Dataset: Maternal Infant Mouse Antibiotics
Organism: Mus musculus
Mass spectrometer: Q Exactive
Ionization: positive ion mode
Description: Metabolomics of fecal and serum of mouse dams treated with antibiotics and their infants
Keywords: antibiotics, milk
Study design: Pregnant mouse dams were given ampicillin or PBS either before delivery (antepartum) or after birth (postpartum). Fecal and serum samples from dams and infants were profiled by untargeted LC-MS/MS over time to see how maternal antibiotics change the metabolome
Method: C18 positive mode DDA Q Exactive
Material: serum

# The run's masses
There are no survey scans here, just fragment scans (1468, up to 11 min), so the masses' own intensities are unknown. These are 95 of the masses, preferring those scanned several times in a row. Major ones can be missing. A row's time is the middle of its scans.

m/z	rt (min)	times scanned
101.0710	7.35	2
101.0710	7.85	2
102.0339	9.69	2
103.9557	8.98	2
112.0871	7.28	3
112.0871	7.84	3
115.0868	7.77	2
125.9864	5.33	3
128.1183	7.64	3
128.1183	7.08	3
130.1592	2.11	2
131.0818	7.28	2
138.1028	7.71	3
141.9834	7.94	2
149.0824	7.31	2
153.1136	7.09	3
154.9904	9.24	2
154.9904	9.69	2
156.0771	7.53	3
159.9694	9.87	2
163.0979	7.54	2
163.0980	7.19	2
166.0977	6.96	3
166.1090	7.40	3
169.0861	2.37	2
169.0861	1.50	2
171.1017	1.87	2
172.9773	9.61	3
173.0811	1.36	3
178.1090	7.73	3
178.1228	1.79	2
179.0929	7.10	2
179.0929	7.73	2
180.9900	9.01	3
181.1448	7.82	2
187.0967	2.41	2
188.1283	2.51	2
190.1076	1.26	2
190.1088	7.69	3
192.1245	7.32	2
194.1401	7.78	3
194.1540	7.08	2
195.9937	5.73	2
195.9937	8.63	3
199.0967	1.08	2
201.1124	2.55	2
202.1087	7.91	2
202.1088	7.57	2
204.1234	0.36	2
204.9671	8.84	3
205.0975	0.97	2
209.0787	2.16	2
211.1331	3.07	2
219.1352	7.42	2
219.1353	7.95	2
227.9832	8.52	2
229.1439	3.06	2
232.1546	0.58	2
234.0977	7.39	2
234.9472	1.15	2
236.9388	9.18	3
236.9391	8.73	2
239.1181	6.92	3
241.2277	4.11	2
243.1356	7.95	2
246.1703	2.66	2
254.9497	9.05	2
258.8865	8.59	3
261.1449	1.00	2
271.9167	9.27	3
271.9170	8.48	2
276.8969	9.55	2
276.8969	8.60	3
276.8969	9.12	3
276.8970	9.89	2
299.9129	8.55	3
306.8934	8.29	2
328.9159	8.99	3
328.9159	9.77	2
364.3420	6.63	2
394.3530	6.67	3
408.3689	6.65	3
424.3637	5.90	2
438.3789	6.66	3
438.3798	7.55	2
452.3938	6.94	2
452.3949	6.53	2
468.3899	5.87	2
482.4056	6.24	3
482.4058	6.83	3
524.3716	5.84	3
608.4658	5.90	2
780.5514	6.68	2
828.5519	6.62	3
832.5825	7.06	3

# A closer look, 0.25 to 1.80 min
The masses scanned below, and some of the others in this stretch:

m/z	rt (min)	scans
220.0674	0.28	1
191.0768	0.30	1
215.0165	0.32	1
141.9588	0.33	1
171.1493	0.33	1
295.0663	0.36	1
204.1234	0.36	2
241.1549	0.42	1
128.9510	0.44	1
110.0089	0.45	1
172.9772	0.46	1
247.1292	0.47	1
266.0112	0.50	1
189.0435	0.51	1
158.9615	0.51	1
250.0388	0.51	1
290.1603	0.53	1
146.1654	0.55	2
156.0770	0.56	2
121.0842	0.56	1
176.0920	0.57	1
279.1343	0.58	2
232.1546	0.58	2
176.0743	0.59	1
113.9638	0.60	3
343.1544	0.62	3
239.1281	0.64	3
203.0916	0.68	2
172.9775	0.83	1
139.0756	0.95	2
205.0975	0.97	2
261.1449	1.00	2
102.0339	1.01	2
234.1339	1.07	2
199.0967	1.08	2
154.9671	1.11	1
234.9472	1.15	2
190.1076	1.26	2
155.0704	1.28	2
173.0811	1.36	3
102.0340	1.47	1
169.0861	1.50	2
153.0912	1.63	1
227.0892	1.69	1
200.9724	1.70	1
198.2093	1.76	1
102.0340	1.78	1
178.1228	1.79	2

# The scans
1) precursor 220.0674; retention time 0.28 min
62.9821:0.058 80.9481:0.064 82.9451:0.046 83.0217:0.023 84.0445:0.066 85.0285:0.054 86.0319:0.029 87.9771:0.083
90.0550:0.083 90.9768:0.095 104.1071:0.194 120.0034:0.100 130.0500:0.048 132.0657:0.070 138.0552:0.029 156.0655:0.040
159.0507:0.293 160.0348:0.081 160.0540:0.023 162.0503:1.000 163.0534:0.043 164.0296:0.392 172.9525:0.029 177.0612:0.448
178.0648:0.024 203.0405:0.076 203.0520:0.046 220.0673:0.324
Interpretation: Precursor loses HNCO to 177.0612. Small ions: 90.0550 C3H8NO2+. No formula scored well. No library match.

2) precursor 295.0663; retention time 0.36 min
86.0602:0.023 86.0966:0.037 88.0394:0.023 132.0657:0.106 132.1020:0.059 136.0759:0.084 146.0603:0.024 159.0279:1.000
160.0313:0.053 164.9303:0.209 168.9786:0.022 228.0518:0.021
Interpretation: Small ions: 132.0657 C5H10NO3+. No formula scored well. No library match.

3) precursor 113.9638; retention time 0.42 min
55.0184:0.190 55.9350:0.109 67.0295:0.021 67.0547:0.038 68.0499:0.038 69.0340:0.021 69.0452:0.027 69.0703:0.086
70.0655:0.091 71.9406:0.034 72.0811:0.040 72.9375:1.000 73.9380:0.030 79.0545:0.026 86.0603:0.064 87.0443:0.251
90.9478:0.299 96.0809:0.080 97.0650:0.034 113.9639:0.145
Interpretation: Probably not a sample metabolite as such: iron adduct ion, FeC2H4NO+. Confidence 0.97.

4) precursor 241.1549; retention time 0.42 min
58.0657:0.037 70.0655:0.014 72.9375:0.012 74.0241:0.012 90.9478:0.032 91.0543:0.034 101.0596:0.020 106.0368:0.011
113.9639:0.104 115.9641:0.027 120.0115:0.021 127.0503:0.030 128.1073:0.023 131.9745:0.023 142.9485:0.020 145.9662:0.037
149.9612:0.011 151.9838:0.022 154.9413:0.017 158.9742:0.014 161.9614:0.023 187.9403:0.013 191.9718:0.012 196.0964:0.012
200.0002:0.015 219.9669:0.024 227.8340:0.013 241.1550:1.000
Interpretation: Tentative composition C12H21N2O3+. A better scan would help confirm this.

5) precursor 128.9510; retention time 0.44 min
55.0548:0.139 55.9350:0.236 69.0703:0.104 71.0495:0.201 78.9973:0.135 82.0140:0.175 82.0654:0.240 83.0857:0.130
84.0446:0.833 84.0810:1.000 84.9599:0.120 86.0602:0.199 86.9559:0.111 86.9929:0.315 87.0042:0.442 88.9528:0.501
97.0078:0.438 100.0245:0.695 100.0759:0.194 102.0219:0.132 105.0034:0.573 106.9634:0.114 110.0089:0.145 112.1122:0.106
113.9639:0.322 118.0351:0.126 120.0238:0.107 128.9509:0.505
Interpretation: No formula scored well. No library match.

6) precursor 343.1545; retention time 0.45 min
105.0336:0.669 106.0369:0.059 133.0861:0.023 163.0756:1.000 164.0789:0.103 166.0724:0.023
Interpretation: [M+H]+ of C20H22O5; best candidate, uncertain: Di(propylene glycol) dibenzoate, CC(COCC(C)OC(=O)c1ccccc1)OC(=O)c1ccccc1. Confidence 0.61.
Ranked candidates for C20H22O5 [M+H]+: Di(propylene glycol) dibenzoate, CC(COCC(C)OC(=O)c1ccccc1)OC(=O)c1ccccc1 0.61; 2-(2-benzoyloxypropoxy)propyl benzoate, CC(COC(=O)c1ccccc1)OCC(C)OC(=O)c1ccccc1 0.11; 3-(3-benzoyloxypropoxy)propyl benzoate, O=C(OCCCOCCCOC(=O)c1ccccc1)c1ccccc1 0.10; 2-(1-benzoyloxypropan-2-yloxy)propyl benzoate, CC(COC(=O)c1ccccc1)OC(C)COC(=O)c1ccccc1 0.09; none of these 0.09
Peak formulas, by exact mass: 163.0756 C10H11O2+; 105.0336 C7H5O+

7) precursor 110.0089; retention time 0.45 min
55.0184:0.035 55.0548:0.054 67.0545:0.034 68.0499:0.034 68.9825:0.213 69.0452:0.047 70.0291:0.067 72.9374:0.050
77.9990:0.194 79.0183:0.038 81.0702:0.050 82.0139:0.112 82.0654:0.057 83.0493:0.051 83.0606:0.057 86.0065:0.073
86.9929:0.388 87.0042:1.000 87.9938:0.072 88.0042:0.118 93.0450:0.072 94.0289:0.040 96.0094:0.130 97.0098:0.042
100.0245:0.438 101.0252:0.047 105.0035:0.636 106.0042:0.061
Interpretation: Probably not a sample metabolite as such: magnesium adduct ion, MgC3H4NO2+. Confidence 0.94.

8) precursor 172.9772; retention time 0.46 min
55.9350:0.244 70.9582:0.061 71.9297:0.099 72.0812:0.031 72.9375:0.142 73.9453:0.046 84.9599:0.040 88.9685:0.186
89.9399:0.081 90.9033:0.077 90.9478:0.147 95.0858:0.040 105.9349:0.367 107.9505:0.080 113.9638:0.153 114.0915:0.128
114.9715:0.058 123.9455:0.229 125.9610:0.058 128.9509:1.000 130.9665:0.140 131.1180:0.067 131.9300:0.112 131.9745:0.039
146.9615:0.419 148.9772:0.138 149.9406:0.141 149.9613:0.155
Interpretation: Likely inorganic or metal-containing ion. Confidence 0.80.

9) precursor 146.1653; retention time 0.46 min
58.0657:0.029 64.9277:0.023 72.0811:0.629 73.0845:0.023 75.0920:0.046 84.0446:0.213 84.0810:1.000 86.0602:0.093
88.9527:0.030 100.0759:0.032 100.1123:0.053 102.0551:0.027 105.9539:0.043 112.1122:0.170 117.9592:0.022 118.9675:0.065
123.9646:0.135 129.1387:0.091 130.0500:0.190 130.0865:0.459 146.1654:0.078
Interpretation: The ion is C7H20N3+. Much of the strong signal is not assigned to this ion.

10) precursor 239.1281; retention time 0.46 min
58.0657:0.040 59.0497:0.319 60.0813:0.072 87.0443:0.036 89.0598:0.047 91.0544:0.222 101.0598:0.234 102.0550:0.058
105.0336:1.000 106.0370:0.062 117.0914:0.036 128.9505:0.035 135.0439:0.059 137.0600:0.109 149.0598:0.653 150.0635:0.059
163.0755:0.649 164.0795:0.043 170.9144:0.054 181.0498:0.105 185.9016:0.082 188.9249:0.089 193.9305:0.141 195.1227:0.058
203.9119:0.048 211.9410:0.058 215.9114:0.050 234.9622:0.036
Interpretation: Tentative composition C13H19O4+. Confidence 0.71.
Peak formulas, by exact mass: 181.0498 C9H9O4+ loss of C4H10; 163.0755 C10H11O2+ loss of C3H8O2; 149.0598 C9H9O2+ loss of C4H10O2; 137.0600 C8H9O2+; 135.0439 C8H7O2+; 105.0336 C7H5O+; 101.0598 C5H9O2+; 91.0544 C7H7+; 89.0598 C4H9O2+; 59.0497 C3H7O+

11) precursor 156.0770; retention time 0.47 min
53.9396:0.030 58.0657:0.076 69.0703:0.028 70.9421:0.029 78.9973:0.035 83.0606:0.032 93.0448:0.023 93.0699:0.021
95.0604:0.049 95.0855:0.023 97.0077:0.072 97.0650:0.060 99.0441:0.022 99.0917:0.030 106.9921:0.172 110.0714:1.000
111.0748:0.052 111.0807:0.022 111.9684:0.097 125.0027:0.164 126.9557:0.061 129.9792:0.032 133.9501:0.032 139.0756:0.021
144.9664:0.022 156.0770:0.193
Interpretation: [M+H]+ of C6H9N3O2; best candidate, uncertain: histidine, NC(Cc1c[nH]cn1)C(=O)O. Confidence 0.56.
Ranked candidates for C6H9N3O2 [M+H]+: histidine, NC(Cc1c[nH]cn1)C(=O)O 0.56; none of these 0.44
Peak formulas, by exact mass: 156.0770 precursor; 110.0714 C5H8N3+ loss of CH2O2; 95.0604 C5H7N2+ loss of CH3NO2; 58.0657 C3H8N+ loss of C3H2N2O2

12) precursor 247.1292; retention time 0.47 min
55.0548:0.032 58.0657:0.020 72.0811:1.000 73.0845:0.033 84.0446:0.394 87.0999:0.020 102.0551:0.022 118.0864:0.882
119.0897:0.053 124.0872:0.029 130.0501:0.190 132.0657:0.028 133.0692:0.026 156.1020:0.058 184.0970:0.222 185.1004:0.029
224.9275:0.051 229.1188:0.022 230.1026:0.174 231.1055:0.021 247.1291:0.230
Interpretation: [M+H]+ of C10H18N2O5, probably gamma-glutamylvaline, CC(C)C(NC(=O)CCC(N)C(=O)O)C(=O)O. Confidence 0.70.
Ranked candidates for C10H18N2O5 [M+H]+: gamma-glutamylvaline, CC(C)C(NC(=O)CCC(N)C(=O)O)C(=O)O 0.70; 2-amino-5-[[(1S)-1-carboxybutyl]amino]-5-oxopentanoic acid, CCCC(NC(=O)CCC(N)C(=O)O)C(=O)O 0.04; none of these 0.26
Peak formulas, by exact mass: 247.1291 precursor; 230.1026 C10H16NO5+ loss of NH3; 184.0970 C9H14NO3+ loss of CH5NO2; 156.1020 C8H14NO2+ loss of C2H5NO3; 130.0501 C5H8NO3+; 118.0864 C5H12NO2+; 84.0446 C4H6NO+; 72.0811 C4H10N+ valine immonium

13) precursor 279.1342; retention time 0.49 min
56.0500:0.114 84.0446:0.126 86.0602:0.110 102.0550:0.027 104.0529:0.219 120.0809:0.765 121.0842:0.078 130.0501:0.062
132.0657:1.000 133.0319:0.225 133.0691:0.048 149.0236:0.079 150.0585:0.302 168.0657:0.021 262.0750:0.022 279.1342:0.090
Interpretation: Likely NC(Cc1ccccc1)C(=O)N1CC(O)CC1C(=O)O or a close isomer (C14H18N2O4, [M+H]+). Confidence 0.74.
Peak formulas, by exact mass: 279.1342 precursor; 149.0236 C8H5O3+; 132.0657 C5H10NO3+; 130.0501 C5H8NO3+; 120.0809 C8H10N+; 86.0602 C4H8NO+; 84.0446 C4H6NO+; 56.0500 C3H6N+

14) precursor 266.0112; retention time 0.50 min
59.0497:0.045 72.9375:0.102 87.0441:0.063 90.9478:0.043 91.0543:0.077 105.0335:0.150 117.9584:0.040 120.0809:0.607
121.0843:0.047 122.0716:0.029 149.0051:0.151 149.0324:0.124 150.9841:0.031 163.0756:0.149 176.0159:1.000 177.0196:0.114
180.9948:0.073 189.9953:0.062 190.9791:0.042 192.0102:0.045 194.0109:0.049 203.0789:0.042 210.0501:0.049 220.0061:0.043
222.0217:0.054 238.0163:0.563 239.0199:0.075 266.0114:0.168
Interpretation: Probably not a sample metabolite as such: iron adduct ion, FeC10H12NO4+. Confidence 0.74.

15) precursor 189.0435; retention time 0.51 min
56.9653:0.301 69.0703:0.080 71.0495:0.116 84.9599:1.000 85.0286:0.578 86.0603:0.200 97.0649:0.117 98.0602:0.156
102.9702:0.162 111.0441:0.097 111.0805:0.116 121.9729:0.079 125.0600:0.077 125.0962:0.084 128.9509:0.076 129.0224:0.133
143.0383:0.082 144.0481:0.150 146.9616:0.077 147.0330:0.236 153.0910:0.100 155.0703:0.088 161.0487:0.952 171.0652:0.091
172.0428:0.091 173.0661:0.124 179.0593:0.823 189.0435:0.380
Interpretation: Probably not a sample metabolite as such: calcium adduct ion, CaC6H13O4+. Confidence 0.60.

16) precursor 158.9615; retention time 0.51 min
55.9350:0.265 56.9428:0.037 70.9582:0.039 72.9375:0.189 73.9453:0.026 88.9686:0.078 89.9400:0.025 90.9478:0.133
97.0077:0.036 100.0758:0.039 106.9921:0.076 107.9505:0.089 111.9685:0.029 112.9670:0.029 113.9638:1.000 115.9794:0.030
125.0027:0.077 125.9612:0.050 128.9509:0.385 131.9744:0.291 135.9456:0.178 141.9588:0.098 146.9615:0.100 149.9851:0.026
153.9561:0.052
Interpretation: Likely salt cluster ion. Confidence 0.80.

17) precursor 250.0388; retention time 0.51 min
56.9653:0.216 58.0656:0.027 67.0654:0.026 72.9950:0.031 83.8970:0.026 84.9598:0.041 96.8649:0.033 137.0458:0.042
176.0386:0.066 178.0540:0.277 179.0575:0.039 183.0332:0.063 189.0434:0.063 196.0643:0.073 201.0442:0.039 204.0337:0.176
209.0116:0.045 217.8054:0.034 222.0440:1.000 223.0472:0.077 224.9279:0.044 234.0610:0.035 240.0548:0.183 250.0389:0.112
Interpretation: Probably not a sample metabolite as such: calcium adduct ion, CaC10H12NO4+. Confidence 0.94.

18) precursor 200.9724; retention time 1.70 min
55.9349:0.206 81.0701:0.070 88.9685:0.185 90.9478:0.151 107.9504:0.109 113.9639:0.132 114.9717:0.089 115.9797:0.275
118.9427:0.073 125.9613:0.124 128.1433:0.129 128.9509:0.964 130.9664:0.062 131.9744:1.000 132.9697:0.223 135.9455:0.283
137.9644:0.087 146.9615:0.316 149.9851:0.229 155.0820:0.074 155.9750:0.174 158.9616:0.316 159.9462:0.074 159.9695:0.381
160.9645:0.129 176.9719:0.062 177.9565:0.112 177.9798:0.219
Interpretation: Probably not a sample metabolite as such: iron adduct ion, FeC5H7NO4+. Confidence 0.97.

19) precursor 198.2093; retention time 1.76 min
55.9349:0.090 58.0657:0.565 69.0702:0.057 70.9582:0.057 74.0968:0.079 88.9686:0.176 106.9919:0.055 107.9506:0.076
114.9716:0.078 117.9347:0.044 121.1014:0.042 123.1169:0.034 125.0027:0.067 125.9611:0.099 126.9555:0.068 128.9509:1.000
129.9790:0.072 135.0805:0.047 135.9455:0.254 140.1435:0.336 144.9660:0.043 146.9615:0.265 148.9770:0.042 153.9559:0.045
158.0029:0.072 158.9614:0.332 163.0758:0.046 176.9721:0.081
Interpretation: Small ions: 140.1435 C9H18N+. No formula scored well. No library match.

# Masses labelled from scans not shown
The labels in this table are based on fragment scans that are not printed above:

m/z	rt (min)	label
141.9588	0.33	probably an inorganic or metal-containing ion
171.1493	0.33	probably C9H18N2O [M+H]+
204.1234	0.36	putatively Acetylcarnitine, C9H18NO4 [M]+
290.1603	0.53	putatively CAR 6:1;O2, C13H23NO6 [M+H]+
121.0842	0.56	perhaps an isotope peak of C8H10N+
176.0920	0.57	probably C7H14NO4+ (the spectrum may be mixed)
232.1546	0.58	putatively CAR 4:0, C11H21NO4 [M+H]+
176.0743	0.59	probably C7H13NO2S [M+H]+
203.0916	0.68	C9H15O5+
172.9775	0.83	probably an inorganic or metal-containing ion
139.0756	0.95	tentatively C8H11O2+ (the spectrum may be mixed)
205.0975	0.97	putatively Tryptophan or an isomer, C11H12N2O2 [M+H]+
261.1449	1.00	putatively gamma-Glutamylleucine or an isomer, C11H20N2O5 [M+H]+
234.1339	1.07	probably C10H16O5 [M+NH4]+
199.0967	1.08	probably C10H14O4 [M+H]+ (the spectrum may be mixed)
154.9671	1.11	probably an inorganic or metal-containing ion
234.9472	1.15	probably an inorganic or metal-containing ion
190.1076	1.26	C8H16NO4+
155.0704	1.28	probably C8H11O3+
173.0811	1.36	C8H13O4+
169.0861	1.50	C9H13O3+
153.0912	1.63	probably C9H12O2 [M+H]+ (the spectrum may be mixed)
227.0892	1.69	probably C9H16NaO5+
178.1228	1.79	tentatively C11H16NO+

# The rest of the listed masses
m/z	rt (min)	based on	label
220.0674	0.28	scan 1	unknown
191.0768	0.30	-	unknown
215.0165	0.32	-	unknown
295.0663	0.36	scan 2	unknown
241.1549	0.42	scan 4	tentatively C12H21N2O3+
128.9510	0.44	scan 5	unknown
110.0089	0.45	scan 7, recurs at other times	probably a magnesium adduct ion (perhaps background, or a peak's tail)
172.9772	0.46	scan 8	probably an inorganic or metal-containing ion
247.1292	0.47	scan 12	likely gamma-glutamylvaline, C10H18N2O5 [M+H]+
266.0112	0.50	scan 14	probably an iron adduct ion
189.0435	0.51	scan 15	probably a calcium adduct ion
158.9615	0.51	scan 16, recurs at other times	probably a salt cluster ion (perhaps background, or a peak's tail)
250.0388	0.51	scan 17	probably a calcium adduct ion
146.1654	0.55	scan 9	probably C7H20N3+ (the spectrum may be mixed)
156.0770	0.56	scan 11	tentatively histidine, C6H9N3O2 [M+H]+
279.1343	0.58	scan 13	likely NC(Cc1ccccc1)C(=O)N1CC(O)CC1C(=O)O or an isomer, C14H18N2O4 [M+H]+
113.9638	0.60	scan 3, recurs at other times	probably an iron adduct ion (perhaps background, or a peak's tail)
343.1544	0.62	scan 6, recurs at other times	tentatively Di(propylene glycol) dibenzoate, C20H22O5 [M+H]+, usually a lab contaminant (perhaps background, or a peak's tail)
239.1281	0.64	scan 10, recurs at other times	tentatively C13H19O4+ (perhaps background, or a peak's tail)
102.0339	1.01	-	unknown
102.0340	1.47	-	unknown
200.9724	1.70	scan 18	probably an iron adduct ion
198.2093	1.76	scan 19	unknown
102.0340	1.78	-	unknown